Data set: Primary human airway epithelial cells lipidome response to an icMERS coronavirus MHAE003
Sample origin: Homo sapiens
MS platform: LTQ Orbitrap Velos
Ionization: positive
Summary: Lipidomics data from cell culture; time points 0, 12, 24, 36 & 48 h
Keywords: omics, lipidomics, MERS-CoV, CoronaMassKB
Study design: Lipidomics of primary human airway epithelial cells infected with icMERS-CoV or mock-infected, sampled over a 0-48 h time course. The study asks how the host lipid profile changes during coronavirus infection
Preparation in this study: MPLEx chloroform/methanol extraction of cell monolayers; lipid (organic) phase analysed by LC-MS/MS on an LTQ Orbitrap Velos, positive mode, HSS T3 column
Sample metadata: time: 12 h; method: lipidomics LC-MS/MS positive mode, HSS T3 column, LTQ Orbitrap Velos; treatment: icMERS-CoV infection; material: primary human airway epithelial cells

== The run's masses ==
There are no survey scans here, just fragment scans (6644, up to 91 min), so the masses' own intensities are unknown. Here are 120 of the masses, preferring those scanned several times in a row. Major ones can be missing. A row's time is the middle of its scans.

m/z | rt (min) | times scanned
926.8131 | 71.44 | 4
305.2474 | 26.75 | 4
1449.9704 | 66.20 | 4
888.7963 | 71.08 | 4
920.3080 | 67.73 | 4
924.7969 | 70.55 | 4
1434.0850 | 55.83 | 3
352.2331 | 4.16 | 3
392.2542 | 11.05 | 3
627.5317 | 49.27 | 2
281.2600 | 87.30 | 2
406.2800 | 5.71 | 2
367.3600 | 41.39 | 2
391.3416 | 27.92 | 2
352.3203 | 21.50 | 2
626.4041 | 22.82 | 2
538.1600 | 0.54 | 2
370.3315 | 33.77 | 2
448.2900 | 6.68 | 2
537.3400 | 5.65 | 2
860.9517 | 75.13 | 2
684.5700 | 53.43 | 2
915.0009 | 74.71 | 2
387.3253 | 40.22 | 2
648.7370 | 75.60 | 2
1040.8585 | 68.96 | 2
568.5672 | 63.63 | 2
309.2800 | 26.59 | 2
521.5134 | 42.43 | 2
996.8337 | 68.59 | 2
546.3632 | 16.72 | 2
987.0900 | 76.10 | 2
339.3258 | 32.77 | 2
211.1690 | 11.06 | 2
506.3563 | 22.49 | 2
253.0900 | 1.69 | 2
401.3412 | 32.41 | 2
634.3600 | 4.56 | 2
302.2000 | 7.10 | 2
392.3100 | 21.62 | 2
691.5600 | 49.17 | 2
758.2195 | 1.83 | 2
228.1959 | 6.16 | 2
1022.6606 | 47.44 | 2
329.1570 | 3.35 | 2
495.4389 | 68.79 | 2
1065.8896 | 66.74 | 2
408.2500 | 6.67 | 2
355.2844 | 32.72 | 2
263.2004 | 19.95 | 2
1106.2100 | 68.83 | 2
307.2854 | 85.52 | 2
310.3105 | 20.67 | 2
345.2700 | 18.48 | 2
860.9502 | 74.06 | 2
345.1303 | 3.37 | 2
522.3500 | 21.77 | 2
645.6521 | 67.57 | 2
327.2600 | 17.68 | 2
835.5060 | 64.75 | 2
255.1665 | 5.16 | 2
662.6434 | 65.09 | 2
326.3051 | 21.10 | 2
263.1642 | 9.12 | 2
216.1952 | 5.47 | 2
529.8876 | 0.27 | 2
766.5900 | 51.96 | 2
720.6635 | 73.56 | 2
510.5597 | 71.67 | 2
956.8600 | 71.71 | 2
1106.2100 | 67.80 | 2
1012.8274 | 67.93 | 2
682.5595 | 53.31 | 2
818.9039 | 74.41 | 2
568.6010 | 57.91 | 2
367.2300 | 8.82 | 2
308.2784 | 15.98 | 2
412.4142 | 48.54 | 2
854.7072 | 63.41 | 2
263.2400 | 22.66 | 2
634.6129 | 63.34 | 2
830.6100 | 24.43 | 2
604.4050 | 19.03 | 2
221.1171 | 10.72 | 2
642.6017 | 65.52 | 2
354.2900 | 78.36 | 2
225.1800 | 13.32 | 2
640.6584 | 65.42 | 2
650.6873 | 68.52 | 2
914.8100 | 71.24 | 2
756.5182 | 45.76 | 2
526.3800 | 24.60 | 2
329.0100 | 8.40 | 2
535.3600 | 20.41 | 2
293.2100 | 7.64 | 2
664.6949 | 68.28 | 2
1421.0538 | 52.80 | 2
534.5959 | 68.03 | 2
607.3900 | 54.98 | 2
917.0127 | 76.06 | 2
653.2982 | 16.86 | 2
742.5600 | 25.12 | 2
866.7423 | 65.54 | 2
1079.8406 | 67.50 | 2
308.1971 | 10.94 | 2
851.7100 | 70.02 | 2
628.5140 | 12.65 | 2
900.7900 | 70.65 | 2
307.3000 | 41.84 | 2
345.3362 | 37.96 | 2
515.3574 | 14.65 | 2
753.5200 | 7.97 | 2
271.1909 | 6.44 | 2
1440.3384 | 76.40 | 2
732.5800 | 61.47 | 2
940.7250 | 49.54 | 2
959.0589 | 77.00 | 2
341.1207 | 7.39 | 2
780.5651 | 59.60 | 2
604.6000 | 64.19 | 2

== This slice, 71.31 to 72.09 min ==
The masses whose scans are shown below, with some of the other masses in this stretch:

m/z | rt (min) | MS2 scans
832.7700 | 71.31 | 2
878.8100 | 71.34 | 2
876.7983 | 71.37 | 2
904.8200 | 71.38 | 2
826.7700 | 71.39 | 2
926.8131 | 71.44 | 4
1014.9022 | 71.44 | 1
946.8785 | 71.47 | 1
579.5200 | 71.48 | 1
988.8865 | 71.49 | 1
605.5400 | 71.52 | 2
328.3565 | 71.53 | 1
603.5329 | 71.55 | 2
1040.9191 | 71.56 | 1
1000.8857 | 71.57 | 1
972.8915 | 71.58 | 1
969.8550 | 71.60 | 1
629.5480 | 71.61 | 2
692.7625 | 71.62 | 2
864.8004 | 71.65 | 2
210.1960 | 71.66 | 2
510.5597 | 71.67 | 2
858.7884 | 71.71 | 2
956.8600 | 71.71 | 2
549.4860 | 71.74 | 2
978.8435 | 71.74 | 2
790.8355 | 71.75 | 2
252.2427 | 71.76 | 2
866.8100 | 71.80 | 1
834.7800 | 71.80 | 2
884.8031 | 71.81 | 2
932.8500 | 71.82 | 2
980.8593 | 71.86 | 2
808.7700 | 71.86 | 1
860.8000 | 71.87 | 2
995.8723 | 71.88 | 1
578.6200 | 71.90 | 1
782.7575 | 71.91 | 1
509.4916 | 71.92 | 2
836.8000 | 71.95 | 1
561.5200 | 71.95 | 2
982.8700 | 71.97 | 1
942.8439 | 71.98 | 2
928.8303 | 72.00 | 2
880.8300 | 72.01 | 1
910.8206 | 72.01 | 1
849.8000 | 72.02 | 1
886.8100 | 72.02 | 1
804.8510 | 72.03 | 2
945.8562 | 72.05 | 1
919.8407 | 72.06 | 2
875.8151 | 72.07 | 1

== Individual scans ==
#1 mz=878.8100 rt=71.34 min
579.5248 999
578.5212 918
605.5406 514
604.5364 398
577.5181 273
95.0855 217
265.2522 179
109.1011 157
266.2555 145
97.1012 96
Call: Fragments with one fitting formula: 109.1011 C8H13+, 97.1012 C7H13+, 95.0855 C7H11+.

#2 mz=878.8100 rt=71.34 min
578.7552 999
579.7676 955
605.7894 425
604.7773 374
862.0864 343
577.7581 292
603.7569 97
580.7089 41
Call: Tentative composition C55H106NO6+. The selected precursor is its M+2 isotope peak.

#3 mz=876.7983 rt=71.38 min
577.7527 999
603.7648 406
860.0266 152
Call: Tentative composition C55H106NO6+.

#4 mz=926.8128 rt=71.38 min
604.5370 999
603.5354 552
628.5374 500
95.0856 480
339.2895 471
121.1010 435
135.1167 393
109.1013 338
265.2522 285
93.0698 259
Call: Lipid: TG 56:5 (C59H104O6, [M+NH4]+).
Annotated peaks: 603.5354 C39H71O4+ | 339.2895 C21H39O3+ | 265.2522 C18H33O+ | 135.1167 C10H15+ | 121.1010 C9H13+ | 109.1013 C8H13+ | 95.0856 C7H11+ | 93.0698 C7H9+

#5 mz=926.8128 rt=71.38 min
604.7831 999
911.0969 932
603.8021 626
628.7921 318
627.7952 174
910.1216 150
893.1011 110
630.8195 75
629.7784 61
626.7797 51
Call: Tentative composition C59H108NO6+. Much of the strong signal is not assigned to this ion.

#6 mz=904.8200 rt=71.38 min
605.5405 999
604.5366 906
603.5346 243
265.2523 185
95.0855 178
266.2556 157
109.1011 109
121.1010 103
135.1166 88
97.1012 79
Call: Tentative composition C57H108NO6+. The selected precursor is its M+2 isotope peak. (p = 0.73)

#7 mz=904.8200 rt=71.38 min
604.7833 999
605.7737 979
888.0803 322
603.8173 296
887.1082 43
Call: Tentative composition C57H108NO6+. The selected precursor is its M+2 isotope peak.

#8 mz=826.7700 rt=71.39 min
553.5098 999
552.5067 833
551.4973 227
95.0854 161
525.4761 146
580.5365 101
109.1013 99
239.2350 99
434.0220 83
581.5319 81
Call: Fragments with one fitting formula: 109.1013 C8H13+, 95.0854 C7H11+.

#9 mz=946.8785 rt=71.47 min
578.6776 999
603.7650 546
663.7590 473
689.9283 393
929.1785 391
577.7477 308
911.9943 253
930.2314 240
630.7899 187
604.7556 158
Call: Tentative composition C60H116NO6+.

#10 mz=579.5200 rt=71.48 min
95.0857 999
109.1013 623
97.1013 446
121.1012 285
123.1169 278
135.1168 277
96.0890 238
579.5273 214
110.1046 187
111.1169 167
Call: Fragments with one fitting formula: 135.1168 C10H15+, 123.1169 C9H15+, 121.1012 C9H13+, 111.1169 C8H15+, 109.1013 C8H13+, 97.1013 C7H13+, 95.0857 C7H11+. Ranked ion formulas (unconfirmed): C34H67N4O3+, score 0.08.

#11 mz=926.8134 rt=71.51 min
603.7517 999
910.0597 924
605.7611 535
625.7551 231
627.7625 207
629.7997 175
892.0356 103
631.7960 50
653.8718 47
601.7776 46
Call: Tentative composition C59H108NO6+.

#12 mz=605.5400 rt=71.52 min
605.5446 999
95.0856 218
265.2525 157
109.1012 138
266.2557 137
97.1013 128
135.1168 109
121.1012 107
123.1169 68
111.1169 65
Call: Tentative composition C39H71O4+.

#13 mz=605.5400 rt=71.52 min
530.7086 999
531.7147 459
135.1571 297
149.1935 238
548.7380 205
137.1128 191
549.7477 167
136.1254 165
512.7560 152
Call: The ion is C39H71O4+. The selected precursor is its M+2 isotope peak.

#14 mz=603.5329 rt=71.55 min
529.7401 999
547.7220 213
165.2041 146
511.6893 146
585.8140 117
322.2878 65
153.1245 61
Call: The ion is C39H71O4+. A better scan would help confirm this.

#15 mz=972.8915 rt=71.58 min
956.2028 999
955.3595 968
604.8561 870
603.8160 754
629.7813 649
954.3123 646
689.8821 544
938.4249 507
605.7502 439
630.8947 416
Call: Tentative composition C62H118NO6+.

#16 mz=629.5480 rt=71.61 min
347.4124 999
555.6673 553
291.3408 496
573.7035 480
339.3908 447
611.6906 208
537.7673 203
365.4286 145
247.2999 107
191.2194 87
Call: The ion is C41H73O4+. A better scan would help confirm this.

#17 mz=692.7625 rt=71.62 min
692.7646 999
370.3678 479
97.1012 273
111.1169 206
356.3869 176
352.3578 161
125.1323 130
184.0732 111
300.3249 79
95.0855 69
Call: Likely inorganic or metal-containing ion. A better scan would help confirm this. (p = 0.74)

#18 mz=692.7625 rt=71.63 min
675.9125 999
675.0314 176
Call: Likely inorganic or metal-containing ion. A better scan would help confirm this. (p = 0.75)

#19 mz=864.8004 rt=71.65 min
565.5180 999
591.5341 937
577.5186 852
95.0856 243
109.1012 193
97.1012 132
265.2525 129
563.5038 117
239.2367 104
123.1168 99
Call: Lipid: TG 51:1 (C54H102O6, [M+NH4]+).
Annotated peaks: 591.5341 C38H71O4+ | 577.5186 C37H69O4+ | 565.5180 C36H69O4+ | 563.5038 C36H67O4+ | 265.2525 C18H33O+ | 239.2367 C16H31O+ | 123.1168 C9H15+ | 109.1012 C8H13+ | 97.1012 C7H13+ | 95.0856 C7H11+

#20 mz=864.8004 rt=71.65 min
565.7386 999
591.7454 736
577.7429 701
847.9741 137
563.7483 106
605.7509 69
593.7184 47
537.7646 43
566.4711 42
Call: Tentative composition C54H106NO6+. A better scan would help confirm this.

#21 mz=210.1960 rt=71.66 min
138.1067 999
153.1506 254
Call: The ion is C12H24N3+. A better scan would help confirm this. Much of the strong signal is not assigned to this ion.

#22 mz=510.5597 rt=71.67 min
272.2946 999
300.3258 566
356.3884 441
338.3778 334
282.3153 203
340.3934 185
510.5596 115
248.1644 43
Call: Ion C34H72NO+, likely [M]+ of C34H72NO; structure open. (p = 0.76).
Chance of each structure for C34H72NO [M]+: CCCCCCCCCCCCCCCCC[N+](CCO)(CCCC)CCCCCCCCCCC (in silico) (0.14) | something else (0.86)
Annotated peaks: 510.5596 C34H72NO+ (precursor) | 356.3884 C23H50NO+ | 340.3934 C23H50N+ | 338.3778 C23H48N+ | 300.3258 C19H42NO+ | 282.3153 C19H40N+ | 272.2946 C17H38NO+

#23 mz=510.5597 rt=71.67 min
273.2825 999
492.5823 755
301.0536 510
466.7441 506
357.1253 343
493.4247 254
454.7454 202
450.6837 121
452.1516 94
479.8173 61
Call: The ion is C34H72NO+. A better scan would help confirm this.

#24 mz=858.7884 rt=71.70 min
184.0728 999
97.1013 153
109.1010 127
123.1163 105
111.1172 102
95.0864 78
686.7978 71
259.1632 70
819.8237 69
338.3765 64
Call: Fragments with one fitting formula: 123.1163 C9H15+, 111.1172 C8H15+, 109.1010 C8H13+, 97.1013 C7H13+, 95.0864 C7H11+.

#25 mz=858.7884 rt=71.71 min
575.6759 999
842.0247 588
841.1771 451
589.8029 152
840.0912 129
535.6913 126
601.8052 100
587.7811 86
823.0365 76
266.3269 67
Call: Tentative composition C55H104NO5+. A better scan would help confirm this.

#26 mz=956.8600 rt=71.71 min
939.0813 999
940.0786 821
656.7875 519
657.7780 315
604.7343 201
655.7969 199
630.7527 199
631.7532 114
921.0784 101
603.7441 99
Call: Tentative composition C61H114NO6+. Much of the strong signal is not assigned to this ion.

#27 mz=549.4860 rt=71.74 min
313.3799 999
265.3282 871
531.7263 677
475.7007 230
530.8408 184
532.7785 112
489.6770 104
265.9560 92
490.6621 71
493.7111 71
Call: The ion is C35H65O4+. A better scan would help confirm this.

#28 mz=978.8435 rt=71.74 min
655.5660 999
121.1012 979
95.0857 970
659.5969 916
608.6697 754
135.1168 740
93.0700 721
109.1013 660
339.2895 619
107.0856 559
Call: Tentative composition C61H113NNaO6+. Another ion of the same compound would help confirm this. (p = 0.73).
Annotated peaks: 608.6697 C41H86NO+ | 339.2895 C21H39O3+ | 135.1168 C10H15+ | 121.1012 C9H13+ | 109.1013 C8H13+ | 107.0856 C8H11+ | 95.0857 C7H11+ | 93.0700 C7H9+

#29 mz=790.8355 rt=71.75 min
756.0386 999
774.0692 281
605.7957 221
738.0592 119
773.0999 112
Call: Tentative composition C53H108NO2+. A better scan would help confirm this. Much of the strong signal is not assigned to this ion.

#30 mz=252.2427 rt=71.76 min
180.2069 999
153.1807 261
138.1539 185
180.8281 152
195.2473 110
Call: The ion is C15H30N3+. A better scan would help confirm this. Much of the strong signal is not assigned to this ion.

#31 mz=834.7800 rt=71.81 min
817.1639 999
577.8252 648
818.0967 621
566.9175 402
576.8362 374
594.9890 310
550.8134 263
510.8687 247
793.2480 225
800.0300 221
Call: Tentative composition C53H102NO5+. The selected precursor is its M+2 isotope peak.

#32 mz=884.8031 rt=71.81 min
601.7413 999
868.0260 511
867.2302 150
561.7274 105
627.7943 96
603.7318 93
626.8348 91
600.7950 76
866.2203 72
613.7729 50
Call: Tentative composition C57H106NO5+. A better scan would help confirm this.

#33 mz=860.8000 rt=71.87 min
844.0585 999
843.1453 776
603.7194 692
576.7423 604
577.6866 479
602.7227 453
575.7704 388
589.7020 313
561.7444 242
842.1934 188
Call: Tentative composition C55H106NO5+. A better scan would help confirm this.

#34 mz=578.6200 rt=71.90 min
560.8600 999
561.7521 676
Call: Tentative composition C39H80NO+. A better scan would help confirm this.

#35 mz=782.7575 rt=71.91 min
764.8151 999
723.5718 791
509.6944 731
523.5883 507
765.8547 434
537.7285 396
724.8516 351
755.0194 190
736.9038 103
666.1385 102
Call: Tentative composition C49H100NO5+. A better scan would help confirm this.

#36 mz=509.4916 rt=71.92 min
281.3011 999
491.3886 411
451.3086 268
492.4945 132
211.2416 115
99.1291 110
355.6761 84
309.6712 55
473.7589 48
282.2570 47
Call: Tentative composition C33H65O3+. A better scan would help confirm this.

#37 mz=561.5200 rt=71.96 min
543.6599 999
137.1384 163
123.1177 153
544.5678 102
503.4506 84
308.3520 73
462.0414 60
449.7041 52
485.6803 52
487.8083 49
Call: Likely inorganic or metal-containing ion. (p = 0.65)

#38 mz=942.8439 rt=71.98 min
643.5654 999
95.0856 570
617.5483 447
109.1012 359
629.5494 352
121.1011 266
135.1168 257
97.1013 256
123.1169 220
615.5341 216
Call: [M+NH4]+ of TG 57:4, C60H108O6 (rule-based lipid annotation).
Annotated peaks: 643.5654 C42H75O4+ | 629.5494 C41H73O4+ | 617.5483 C40H73O4+ | 615.5341 C40H71O4+ | 135.1168 C10H15+ | 123.1169 C9H15+ | 121.1011 C9H13+ | 109.1012 C8H13+ | 97.1013 C7H13+ | 95.0856 C7H11+

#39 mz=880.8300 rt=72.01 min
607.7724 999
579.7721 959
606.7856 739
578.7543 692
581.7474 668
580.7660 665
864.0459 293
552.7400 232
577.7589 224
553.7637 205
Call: Tentative composition C55H110NO6+.

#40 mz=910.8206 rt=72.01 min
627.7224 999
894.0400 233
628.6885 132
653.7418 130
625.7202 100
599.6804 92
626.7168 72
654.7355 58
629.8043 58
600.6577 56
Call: Tentative composition C59H108NO5+. A better scan would help confirm this.

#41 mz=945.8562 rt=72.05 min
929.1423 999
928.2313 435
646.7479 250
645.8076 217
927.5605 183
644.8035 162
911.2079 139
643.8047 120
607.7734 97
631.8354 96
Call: Tentative composition C59H113N2O6+. Another ion of the same compound would help confirm this. Much of the strong signal is not assigned to this ion.

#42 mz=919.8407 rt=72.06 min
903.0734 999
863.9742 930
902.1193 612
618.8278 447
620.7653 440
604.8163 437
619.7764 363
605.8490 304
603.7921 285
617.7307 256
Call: Tentative composition C57H111N2O6+. Another ion of the same compound would help confirm this.

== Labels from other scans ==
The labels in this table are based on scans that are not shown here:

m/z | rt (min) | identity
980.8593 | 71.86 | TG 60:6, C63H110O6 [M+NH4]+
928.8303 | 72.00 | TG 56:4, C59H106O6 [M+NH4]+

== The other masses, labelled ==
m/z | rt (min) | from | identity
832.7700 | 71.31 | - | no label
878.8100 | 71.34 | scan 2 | perhaps an isotope peak of C55H106NO6+
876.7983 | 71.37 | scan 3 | tentatively C55H106NO6+
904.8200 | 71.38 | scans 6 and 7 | perhaps an isotope peak of C57H108NO6+
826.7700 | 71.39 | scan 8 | no label
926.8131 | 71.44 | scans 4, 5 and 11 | TG 56:5, C59H104O6 [M+NH4]+
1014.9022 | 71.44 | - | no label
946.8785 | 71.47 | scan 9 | tentatively C60H116NO6+
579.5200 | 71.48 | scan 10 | no label
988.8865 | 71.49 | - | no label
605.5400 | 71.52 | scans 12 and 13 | perhaps an isotope peak of C39H71O4+
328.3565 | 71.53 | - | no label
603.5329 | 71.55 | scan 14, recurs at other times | probably C39H71O4+ (perhaps background, or a peak's tail)
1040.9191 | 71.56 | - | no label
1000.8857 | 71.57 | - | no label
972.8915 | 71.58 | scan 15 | tentatively C62H118NO6+
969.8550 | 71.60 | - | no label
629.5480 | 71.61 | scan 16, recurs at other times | probably C41H73O4+ (perhaps background, or a peak's tail)
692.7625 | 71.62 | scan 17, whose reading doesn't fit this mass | no label
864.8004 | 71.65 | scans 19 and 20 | TG 51:1, C54H102O6 [M+NH4]+
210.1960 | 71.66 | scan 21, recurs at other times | probably C12H24N3+ (the spectrum may be mixed) (perhaps background, or a peak's tail)
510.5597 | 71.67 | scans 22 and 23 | probably C34H72NO [M]+
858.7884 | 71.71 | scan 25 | tentatively C55H104NO5+
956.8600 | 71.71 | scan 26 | tentatively C61H114NO6+ (the spectrum may be mixed)
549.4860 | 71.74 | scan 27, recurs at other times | probably C35H65O4+ (perhaps background, or a peak's tail)
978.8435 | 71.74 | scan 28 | tentatively C61H113NNaO6+
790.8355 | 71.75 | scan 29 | tentatively C53H108NO2+ (the spectrum may be mixed)
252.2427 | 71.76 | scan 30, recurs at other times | probably C15H30N3+ (the spectrum may be mixed) (perhaps background, or a peak's tail)
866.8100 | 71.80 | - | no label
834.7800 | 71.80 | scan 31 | perhaps an isotope peak of C53H102NO5+
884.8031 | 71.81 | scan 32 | tentatively C57H106NO5+
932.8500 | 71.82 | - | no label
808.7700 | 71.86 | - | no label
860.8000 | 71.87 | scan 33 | tentatively C55H106NO5+
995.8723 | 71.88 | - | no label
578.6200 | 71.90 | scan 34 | tentatively C39H80NO+
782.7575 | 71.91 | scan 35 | tentatively C49H100NO5+
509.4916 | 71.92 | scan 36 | tentatively C33H65O3+
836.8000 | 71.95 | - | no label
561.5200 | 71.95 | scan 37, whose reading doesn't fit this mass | no label
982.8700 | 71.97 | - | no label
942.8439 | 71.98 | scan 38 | TG 57:4, C60H108O6 [M+NH4]+
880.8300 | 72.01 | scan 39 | tentatively C55H110NO6+
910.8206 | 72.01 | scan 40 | tentatively C59H108NO5+
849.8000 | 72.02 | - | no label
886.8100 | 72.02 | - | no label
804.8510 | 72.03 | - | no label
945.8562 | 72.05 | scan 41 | tentatively C59H113N2O6+ (the spectrum may be mixed)
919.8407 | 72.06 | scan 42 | tentatively C57H111N2O6+
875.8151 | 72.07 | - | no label